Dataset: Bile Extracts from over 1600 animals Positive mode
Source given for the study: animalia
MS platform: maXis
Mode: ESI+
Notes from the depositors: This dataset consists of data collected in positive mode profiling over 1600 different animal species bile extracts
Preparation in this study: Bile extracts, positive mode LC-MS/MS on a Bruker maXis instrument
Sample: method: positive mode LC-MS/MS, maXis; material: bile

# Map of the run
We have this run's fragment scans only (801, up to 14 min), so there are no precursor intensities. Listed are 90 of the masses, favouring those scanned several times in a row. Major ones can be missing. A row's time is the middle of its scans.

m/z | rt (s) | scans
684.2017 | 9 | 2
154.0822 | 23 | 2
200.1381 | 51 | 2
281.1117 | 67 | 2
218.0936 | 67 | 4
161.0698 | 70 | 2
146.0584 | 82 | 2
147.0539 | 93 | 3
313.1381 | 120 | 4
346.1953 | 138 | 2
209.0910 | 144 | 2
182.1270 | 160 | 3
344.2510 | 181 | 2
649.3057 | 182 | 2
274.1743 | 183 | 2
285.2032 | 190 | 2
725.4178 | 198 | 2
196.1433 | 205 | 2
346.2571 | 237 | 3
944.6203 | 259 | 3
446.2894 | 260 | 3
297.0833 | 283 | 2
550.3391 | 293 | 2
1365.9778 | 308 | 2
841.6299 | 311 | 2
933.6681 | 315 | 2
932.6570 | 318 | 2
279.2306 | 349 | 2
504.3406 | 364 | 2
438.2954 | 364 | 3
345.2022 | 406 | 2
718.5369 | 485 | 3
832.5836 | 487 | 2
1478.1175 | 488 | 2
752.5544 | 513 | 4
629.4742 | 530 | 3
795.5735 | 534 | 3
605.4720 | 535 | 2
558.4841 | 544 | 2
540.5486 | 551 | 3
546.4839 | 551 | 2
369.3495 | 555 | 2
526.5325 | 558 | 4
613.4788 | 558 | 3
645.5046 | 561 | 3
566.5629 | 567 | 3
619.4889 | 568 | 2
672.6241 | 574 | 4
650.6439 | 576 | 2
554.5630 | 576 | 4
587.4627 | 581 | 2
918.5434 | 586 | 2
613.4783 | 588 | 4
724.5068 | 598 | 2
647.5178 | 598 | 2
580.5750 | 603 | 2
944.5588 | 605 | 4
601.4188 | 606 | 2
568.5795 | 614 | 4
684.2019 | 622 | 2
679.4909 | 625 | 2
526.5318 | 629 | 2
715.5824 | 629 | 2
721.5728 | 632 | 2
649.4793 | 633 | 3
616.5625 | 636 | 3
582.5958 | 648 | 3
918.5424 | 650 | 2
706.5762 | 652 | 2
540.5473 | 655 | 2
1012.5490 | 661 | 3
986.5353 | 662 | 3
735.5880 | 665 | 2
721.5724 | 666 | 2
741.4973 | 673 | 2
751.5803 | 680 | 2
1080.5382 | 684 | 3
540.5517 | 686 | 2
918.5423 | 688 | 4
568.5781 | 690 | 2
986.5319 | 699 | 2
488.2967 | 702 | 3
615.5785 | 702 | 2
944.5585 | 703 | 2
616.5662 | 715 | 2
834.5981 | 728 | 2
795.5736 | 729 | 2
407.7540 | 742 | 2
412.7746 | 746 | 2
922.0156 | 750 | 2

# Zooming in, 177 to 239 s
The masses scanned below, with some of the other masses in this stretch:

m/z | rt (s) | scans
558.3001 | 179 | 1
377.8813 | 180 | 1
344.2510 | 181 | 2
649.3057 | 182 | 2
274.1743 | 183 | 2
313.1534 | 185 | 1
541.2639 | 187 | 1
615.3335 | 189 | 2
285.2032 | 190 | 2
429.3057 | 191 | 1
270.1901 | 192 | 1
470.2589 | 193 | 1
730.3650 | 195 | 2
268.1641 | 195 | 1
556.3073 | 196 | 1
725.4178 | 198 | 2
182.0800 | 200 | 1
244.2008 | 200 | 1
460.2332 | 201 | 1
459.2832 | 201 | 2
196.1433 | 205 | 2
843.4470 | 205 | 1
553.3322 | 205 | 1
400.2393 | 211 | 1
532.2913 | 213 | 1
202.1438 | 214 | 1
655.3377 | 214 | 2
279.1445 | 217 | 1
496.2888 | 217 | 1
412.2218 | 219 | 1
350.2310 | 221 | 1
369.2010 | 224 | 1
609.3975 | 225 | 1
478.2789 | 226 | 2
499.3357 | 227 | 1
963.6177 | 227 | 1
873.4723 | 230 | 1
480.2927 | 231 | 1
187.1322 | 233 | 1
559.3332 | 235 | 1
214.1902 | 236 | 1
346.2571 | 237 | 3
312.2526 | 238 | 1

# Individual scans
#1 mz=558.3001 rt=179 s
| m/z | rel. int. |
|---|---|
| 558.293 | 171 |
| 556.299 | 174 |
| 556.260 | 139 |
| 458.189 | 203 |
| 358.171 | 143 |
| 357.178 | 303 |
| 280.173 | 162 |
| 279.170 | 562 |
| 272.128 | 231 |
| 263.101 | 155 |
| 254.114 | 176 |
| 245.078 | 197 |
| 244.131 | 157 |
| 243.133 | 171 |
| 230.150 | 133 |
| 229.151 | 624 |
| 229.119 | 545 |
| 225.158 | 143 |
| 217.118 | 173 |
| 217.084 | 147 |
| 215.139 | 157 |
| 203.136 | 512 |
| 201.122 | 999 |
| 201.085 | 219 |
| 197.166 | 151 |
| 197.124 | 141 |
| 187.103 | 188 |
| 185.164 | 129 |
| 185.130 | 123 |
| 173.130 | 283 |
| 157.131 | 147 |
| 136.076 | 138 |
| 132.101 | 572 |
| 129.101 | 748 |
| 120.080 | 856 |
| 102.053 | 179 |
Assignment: Small ions: 120.080 C8H10N+, 102.053 C4H8NO2+. Possible markers: 120.080 (phenylalanine immonium). Formula: undetermined. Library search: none.

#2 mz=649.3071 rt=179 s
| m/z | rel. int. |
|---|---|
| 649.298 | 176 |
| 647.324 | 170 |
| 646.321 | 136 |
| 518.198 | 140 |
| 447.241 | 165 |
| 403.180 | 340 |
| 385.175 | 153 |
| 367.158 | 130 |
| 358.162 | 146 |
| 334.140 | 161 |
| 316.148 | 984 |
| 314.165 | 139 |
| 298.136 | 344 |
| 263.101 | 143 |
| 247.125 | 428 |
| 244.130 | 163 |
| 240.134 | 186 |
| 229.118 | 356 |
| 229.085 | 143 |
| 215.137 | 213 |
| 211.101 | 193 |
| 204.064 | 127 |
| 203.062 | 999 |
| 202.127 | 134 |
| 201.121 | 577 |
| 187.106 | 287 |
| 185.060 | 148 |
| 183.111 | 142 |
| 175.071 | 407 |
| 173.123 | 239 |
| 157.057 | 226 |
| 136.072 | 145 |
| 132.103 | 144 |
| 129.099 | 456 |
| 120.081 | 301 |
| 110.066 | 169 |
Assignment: Small ions: 132.103 C6H14NO2+, 120.081 C8H10N+. Possible markers: 120.081 (phenylalanine immonium). Formula: undetermined. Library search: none.

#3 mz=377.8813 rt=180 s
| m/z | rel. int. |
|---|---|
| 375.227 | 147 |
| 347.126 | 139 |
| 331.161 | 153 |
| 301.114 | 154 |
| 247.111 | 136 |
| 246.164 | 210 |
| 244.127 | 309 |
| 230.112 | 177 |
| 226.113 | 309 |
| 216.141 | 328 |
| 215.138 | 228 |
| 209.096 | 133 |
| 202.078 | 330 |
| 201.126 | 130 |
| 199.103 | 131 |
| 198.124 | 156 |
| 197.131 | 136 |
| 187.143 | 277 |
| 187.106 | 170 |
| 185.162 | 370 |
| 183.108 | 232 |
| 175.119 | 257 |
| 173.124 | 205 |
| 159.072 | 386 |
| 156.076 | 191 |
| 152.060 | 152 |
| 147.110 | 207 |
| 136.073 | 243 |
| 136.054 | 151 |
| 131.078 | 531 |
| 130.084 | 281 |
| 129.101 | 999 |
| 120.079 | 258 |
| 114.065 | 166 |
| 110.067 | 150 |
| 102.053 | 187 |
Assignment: Small ions: 102.053 C4H8NO2+. Formula: undetermined. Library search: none.

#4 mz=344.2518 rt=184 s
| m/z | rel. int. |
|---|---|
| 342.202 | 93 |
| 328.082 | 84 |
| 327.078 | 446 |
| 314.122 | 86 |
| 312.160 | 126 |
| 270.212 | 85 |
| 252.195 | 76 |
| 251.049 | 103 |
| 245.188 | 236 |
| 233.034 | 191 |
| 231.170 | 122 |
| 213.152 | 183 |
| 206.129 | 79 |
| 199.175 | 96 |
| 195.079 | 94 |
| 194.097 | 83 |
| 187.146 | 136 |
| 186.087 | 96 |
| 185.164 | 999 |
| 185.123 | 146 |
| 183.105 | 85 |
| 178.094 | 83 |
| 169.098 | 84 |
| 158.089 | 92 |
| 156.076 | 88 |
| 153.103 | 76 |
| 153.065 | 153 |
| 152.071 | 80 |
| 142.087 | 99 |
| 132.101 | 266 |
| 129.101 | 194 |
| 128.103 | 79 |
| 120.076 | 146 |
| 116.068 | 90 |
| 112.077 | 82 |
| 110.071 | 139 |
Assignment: Tentative composition C17H34N3O4+. A better scan would help confirm this.
Peak assignments: 110.071 C5H8N3+ | 112.077 C6H10NO+ | 120.076 C3H10N3O2+ | 129.101 C6H13N2O+ | 132.101 C6H14NO2+ | 152.071 C8H10NO2+ | 153.065 C7H9N2O2+ | 156.076 C6H10N3O2+ | 185.164 C10H21N2O+ | 186.087 C7H12N3O3+ | 187.146 C14H19+ | 231.170 C11H23N2O3+ | 252.195 C15H26NO2+ (loss of C2H8N2O2)
Candidates for C17H33N3O4 [M+H]+, with the chance of each: Leu-Val-Ile, CCC(C)C(NC(=O)C(NC(=O)C(N)CC(C)C)C(C)C)C(=O)O 0.11 | Ile-Val-Ile, CCC(C)C(N)C(=O)NC(C(=O)NC(C(=O)O)C(C)CC)C(C)C 0.08 | Ile-Val-Leu, CCC(C)C(N)C(=O)NC(C(=O)NC(CC(C)C)C(=O)O)C(C)C 0.06 | Leu-Val-Leu, CC(C)CC(N)C(=O)NC(C(=O)NC(CC(C)C)C(=O)O)C(C)C 0.05 | Val-Ile-Ile, CCC(C)C(NC(=O)C(NC(=O)C(N)C(C)C)C(C)CC)C(=O)O 0.04 | other 0.66

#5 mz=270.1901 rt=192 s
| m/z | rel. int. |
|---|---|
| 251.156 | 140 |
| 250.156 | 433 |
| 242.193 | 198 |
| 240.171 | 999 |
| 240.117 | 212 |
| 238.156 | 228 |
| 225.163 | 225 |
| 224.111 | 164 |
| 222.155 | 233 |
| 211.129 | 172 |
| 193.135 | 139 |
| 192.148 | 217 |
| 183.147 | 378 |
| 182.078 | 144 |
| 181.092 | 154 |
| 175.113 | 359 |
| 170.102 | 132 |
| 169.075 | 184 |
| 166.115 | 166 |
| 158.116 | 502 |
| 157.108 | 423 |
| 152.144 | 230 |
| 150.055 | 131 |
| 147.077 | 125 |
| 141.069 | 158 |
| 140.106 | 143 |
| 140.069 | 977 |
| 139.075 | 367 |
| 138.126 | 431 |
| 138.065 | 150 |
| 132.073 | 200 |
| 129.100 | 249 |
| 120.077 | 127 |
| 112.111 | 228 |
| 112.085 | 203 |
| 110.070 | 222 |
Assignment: Tentative composition C12H24N5O2+. A better scan would help confirm this.
Peak assignments: 110.070 C5H8N3+ | 112.111 C7H14N+ | 120.077 C3H10N3O2+ | 138.065 C6H8N3O+ | 138.126 C9H16N+ | 139.075 C8H11O2+ | 140.069 C7H10NO2+ | 140.106 C8H14NO+ | 157.108 C6H13N4O+ | 158.116 C8H16NO2+ | 170.102 C6H12N5O+ | 192.148 C11H18N3+ (loss of CH6N2O2)
Candidates for C12H23N5O2 [M+H]+, with the chance of each: cyclo(L-Leu-Arg), CC(C)CC1NC(=O)C(CCCNC(=N)N)NC1=O 0.27 | other 0.73

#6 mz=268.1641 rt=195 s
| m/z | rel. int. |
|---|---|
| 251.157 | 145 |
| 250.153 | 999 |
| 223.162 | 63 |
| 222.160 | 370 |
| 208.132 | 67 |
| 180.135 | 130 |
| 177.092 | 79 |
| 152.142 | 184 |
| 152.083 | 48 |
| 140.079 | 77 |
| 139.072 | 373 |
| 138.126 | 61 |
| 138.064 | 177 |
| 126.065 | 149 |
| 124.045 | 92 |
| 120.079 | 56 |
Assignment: C13H22N3O3+; most likely C13H21N3O3 as [M+H]+. No structure assigned. Class: Carboxylic acids and derivatives.
Peak assignments: 120.079 C8H10N+ | 126.065 C5H8N3O+ | 138.064 C6H8N3O+ | 138.126 C9H16N+ | 152.142 C10H18N+ | 208.132 C12H18NO2+ (loss of CH4N2O) | 222.160 C12H20N3O+ (loss of CH2O2) | 250.153 C13H20N3O2+ (loss of H2O)

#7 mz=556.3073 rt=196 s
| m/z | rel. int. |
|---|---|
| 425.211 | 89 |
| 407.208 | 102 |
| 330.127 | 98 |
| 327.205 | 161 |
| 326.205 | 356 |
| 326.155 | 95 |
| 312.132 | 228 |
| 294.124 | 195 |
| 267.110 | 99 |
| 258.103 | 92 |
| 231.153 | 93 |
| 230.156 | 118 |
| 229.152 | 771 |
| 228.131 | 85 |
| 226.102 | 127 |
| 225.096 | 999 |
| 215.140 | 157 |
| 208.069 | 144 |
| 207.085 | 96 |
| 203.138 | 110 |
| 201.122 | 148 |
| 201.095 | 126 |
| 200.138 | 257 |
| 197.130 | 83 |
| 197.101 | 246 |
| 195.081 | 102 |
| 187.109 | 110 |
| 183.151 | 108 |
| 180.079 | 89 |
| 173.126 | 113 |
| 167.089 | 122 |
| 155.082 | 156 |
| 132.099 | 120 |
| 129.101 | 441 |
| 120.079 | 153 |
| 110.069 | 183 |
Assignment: Tentative composition C29H42N5O6+. A better scan would help confirm this.
Peak assignments: 120.079 C8H10N+ | 129.101 C6H13N2O+ | 155.082 C7H11N2O2+ | 180.079 C13H10N+ | 195.081 C14H11O+ | 197.130 C15H17+ | 200.138 C9H18N3O2+ | 201.095 C7H13N4O3+ | 201.122 C9H17N2O3+ | 203.138 C9H19N2O3+ | 208.069 C9H10N3O3+ | 215.140 C10H19N2O3+ | 225.096 C9H13N4O3+ | 228.131 C10H18N3O3+ | 267.110 C16H15N2O2+ | 312.132 C17H18N3O3+ | 326.205 C16H28N3O4+ | 327.205 C20H27N2O2+

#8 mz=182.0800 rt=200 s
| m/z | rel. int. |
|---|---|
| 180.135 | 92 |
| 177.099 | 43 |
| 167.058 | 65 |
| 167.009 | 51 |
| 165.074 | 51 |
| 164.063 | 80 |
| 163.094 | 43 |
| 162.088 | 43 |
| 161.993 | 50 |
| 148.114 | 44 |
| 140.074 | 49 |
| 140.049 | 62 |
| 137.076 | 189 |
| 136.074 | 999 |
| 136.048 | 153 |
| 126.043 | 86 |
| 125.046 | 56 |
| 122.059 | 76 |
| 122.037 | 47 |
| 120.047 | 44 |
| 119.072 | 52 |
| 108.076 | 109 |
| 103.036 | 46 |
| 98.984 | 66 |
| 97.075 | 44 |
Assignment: C9H12NO3+; most likely C9H11NO3 as [M+H]+. No structure assigned.
Peak assignments: 122.059 C7H8NO+ (loss of C2H4O2) | 136.074 C8H10NO+ (loss of CH2O2)

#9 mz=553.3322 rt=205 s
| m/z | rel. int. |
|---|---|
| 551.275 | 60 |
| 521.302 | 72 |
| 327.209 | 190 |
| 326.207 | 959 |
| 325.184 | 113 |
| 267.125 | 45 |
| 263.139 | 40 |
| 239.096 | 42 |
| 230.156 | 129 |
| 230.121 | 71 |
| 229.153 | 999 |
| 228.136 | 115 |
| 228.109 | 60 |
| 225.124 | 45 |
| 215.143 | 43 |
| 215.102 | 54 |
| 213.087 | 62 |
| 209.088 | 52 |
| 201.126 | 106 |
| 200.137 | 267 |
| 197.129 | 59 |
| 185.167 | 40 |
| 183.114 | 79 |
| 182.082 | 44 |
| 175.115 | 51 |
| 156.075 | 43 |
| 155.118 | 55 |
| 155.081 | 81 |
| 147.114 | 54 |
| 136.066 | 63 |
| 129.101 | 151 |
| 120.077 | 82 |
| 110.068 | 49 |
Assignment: C26H45N6O7+; most likely C26H44N6O7 as [M+H]+. No structure assigned. Class: Polypeptides.
Peak assignments: 120.077 C3H10N3O2+ | 129.101 C6H13N2O+ | 155.081 C7H11N2O2+ | 155.118 C8H15N2O+ | 156.075 C6H10N3O2+ | 182.082 C9H12NO3+ | 197.129 C10H17N2O2+ | 200.137 C9H18N3O2+ | 201.126 C14H17O+ | 209.088 C5H13N4O5+ | 215.143 C15H19O+ | 225.124 C11H17N2O3+ | 228.109 C8H14N5O3+ | 229.153 C11H21N2O3+ | 239.096 C6H15N4O6+ | 263.139 C14H19N2O3+ | 521.302 C25H41N6O6+ (loss of CH4O)

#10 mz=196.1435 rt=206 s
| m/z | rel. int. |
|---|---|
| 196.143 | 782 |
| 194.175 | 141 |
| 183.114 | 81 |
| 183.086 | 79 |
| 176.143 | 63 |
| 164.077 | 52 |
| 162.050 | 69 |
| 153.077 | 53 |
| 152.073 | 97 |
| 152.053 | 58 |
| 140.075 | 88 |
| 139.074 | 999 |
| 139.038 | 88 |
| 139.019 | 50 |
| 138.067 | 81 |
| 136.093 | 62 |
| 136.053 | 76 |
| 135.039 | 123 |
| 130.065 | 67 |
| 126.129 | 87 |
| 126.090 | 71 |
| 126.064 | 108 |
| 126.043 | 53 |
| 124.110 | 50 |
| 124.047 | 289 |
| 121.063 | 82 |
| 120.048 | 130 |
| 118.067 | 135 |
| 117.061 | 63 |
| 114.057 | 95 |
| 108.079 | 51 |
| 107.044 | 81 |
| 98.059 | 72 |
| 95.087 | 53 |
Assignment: C10H18N3O+; most likely C10H17N3O as [M+H]+. No structure assigned. A better scan would help confirm this.
Peak assignments: 98.059 C5H8NO+ (loss of C5H10N2) | 108.079 C7H10N+ (loss of C3H8N2O) | 121.063 C8H9O+ (loss of C2H9N3) | 126.064 C5H8N3O+ (loss of C5H10) | 126.090 C7H12NO+ (loss of C3H6N2) | 196.143 C10H18N3O+ precursor
Candidates for C10H17N3O [M+H]+, with the chance of each: CCCCCC=C1C(=O)NC(=N)N1C (in silico) 0.14 | 4-[[methyl(pentyl)amino]methylidene]-1H-imidazol-5-one, CCCCCN(C)C=C1N=CNC1=O 0.05 | 2-amino-4-methyl-5-(3-methylbutyl)-1H-pyrimidin-6-one, Cc1nc(N)[nH]c(=O)c1CCC(C)C 0.03 | other 0.78

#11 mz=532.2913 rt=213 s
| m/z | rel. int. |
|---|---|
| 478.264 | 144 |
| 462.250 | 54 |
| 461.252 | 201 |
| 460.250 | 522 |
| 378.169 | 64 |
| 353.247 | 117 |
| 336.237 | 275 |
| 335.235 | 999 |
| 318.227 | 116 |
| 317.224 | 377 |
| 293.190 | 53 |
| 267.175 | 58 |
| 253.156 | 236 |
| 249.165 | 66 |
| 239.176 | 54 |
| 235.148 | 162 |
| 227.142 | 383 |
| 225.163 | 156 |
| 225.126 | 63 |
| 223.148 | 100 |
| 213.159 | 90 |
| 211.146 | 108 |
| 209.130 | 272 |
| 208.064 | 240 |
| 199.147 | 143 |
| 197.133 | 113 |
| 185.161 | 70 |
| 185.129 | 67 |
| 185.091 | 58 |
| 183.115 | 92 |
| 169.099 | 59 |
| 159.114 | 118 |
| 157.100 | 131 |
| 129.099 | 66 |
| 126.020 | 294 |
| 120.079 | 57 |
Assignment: C26H46NO8S+; most likely C26H45NO8S as [M+H]+. No structure assigned. Class: Steroids and steroid derivatives.
Peak assignments: 120.079 C8H10N+ | 126.020 C2H8NO3S+ | 157.100 C12H13+ | 159.114 C12H15+ | 169.099 C13H13+ | 183.115 C14H15+ | 197.133 C15H17+ | 199.147 C15H19+ | 208.064 C7H14NO4S+ | 209.130 C16H17+ | 211.146 C16H19+ | 223.148 C17H19+ | 225.126 C16H17O+ | 225.163 C17H21+ | 227.142 C16H19O+ | 239.176 C18H23+ | 249.165 C16H25S+ | 253.156 C18H21O+ | 293.190 C18H29OS+ | 317.224 C24H29+ | 335.235 C24H31O+ | 460.250 C26H38NO4S+ | 462.250 C22H40NO7S+ (loss of C4H6O)
Candidates for C26H45NO8S [M+H]+, with the chance of each: CC(CCC(=O)NCCS(=O)(=O)O)C1CCC2(O)C3C(O)CC4CC(O)CC(O)C4(C)C3CCC12C 0.04 | CC(CCC(=O)NCCS(=O)(=O)O)C1CCC2C3C(O)C(O)C4CC(O)CCC4(C)C3CC(O)C12C (in silico) 0.03 | CC(CCC(=O)NCCS(=O)(=O)O)C1CCC2C3C(O)CC4CC(O)CC(O)C4(C)C3CC(O)C12C (in silico) 0.03 | other 0.90

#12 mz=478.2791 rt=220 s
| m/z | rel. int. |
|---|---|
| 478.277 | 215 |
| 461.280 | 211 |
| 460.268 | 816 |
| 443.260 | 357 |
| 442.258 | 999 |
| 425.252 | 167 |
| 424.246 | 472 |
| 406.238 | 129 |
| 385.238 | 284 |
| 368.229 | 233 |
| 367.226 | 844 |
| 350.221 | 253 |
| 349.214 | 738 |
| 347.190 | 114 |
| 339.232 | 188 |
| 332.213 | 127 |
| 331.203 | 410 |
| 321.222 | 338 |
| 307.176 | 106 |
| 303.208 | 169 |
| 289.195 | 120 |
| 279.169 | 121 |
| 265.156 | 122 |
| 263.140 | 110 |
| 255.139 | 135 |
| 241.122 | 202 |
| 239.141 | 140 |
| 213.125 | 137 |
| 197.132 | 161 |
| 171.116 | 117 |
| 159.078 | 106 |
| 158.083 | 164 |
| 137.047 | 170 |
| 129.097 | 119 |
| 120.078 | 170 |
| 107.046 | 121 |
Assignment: Mass differences fit H2O to 460.268, 2 H2O to 442.258, 3 H2O to 424.246. Formula candidates: C26H40NO7+, score 0.89. Top candidate: [M+H]+ of C26H39NO7. Assuming C26H40NO7+: fragment formulas: 460.268 C26H38NO6+, 442.258 C26H36NO5+, 424.246 C26H34NO4+, 406.238 C26H32NO3+, 385.238 C24H33O4+, 367.226 C24H31O3+, 349.214 C24H29O2+, 339.232 C23H31O2+, 331.203 C24H27O+, 321.222 C23H29O+, 303.208 C23H27+, 241.122 C16H17O2+, 239.141 C17H19O+, 213.125 C15H17O+, 197.132 C15H17+, 171.116 C13H15+. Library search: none.

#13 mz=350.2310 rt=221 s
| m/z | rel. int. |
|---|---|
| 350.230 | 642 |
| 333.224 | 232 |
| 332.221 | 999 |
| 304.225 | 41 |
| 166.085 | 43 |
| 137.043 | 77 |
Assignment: The ion is C20H32NO4+.
Peak assignments: 166.085 C9H12NO2+ | 304.225 C19H30NO2+ (loss of CH2O2) | 332.221 C20H30NO3+ (loss of H2O) | 350.230 C20H32NO4+ precursor
Candidates for C20H31NO4 [M+H]+, with the chance of each: 2-hydroxy-5-(tridecanoylamino)benzoic acid, CCCCCCCCCCCCC(=O)Nc1ccc(O)c(C(=O)O)c1 0.19 | other 0.81

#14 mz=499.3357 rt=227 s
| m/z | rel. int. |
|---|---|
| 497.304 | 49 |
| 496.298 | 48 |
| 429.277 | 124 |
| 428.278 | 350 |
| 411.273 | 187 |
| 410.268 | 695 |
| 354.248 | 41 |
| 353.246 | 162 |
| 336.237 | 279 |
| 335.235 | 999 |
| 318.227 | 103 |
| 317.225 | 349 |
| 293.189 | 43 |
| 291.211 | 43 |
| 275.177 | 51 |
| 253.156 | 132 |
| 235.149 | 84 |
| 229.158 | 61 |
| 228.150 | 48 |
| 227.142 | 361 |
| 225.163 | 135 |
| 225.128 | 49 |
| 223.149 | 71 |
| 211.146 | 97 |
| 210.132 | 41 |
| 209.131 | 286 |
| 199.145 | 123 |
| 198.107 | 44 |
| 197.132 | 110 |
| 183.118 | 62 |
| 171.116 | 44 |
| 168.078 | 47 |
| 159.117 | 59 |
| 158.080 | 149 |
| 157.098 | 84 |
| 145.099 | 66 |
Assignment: C26H47N2O7+; most likely C26H43NO7 as [M+NH4]+. No structure assigned. Class: Steroids and steroid derivatives.
Peak assignments: 158.080 C7H12NO3+ | 159.117 C12H15+ | 171.116 C13H15+ | 197.132 C15H17+ | 199.145 C10H19N2O2+ | 209.131 C16H17+ | 211.146 C16H19+ | 223.149 C17H19+ | 225.128 C16H17O+ | 225.163 C17H21+ | 227.142 C16H19O+ | 229.158 C16H21O+ | 253.156 C18H21O+ | 335.235 C24H31O+ | 353.246 C24H33O2+ | 410.268 C26H36NO3+ | 428.278 C26H38NO4+

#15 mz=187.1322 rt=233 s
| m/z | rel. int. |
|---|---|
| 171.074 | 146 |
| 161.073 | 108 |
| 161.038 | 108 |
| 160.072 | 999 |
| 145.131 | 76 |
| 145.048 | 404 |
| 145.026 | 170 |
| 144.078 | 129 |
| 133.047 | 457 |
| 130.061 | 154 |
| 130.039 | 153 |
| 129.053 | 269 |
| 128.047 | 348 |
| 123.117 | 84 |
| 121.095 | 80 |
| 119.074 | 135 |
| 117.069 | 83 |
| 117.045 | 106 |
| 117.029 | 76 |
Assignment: Small ions: 123.117 C9H15+. Formula: undetermined. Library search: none.

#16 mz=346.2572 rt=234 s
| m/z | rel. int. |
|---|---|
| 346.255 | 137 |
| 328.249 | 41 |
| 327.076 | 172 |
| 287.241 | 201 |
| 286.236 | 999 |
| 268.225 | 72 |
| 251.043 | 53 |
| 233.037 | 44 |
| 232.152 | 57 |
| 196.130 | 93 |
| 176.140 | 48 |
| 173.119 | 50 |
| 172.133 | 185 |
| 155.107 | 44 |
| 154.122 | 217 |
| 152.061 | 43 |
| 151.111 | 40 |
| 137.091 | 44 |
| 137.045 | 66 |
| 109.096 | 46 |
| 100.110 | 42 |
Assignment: Mass differences fit C2H4O2 to 286.236. Formula candidates: C18H36NO5+, score 0.87. Top candidate: [M+H]+ of C18H35NO5. Assuming C18H36NO5+: peaks explained: 328.249 C18H34NO4+, 286.236 C16H32NO3+, 268.225 C16H30NO2+, 232.152 C11H22NO4+, 172.133 C9H18NO2+, 155.107 C9H15O2+, 154.122 C9H16NO+, 151.111 C10H15O+. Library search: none.

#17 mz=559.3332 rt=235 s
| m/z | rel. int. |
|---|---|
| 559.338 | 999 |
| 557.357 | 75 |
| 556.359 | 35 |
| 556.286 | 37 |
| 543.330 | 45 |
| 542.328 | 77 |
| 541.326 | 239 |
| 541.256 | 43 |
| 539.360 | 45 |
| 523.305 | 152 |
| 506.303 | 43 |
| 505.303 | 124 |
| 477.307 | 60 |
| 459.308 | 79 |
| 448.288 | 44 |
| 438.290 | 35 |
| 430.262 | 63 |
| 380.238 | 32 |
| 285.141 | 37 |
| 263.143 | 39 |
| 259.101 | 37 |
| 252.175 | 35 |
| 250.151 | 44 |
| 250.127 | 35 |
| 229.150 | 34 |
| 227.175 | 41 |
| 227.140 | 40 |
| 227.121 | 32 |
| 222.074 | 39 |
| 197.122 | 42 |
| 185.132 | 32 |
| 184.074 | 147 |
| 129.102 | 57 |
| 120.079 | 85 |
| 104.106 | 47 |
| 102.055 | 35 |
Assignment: Mass differences fit 3 H2O to 505.303. Small ions: 104.106 C5H14NO+, 102.055 C4H8NO2+. Possible markers: 104.106 (choline). Formula: undetermined. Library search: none.

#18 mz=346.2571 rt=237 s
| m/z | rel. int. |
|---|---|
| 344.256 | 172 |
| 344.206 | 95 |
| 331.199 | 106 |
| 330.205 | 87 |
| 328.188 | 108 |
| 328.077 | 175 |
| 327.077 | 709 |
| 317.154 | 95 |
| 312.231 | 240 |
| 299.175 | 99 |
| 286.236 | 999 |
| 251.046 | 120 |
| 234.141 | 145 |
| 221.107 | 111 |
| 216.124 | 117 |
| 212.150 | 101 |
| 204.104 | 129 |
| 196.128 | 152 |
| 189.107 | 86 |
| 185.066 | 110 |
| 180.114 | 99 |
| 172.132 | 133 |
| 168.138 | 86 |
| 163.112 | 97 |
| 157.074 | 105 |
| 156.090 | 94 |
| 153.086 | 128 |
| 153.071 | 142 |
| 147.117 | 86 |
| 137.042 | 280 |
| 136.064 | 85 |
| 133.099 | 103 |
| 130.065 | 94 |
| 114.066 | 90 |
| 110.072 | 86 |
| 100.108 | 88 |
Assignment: Mass differences fit C2H4O2 to 286.236. Small ions: 130.065 C9H8N+. Formula: undetermined. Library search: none.

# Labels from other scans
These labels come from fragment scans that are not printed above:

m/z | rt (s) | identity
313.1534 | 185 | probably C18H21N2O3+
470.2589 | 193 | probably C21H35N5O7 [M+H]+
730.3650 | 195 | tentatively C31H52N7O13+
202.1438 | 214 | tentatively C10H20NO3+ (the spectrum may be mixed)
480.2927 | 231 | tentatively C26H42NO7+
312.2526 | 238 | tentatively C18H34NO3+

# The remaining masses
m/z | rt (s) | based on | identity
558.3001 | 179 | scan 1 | unlabelled
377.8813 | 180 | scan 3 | unlabelled
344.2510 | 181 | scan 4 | tentatively C17H34N3O4+
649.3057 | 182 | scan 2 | unlabelled
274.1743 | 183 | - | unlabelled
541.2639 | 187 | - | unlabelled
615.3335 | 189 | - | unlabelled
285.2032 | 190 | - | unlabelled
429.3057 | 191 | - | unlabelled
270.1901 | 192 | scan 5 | tentatively C12H24N5O2+
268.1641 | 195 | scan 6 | probably C13H21N3O3 [M+H]+
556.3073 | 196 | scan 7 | tentatively C29H42N5O6+
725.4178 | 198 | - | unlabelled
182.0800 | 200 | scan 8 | probably C9H11NO3 [M+H]+
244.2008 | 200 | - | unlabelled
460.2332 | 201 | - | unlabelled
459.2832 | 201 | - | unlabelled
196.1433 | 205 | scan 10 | probably C10H17N3O [M+H]+
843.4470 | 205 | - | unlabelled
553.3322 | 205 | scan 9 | probably C26H44N6O7 [M+H]+
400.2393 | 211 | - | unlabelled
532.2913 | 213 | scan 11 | probably C26H45NO8S [M+H]+
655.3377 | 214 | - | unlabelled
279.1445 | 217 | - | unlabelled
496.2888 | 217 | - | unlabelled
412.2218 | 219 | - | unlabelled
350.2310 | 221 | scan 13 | C20H32NO4+
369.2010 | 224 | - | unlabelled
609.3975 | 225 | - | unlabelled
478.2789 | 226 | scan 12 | unlabelled
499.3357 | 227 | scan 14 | probably C26H43NO7 [M+NH4]+
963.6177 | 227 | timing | probably [2M+H]+ of the molecule that gives 499.3357 (C26H43NO7)
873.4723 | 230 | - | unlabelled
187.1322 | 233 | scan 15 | unlabelled
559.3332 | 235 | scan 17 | unlabelled
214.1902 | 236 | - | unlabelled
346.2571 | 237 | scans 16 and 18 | unlabelled

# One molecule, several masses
- At 227 s, 2 masses probably come from one molecule, C26H43NO7: 499.3357 [M+NH4]+ and 963.6177 [2M+H]+.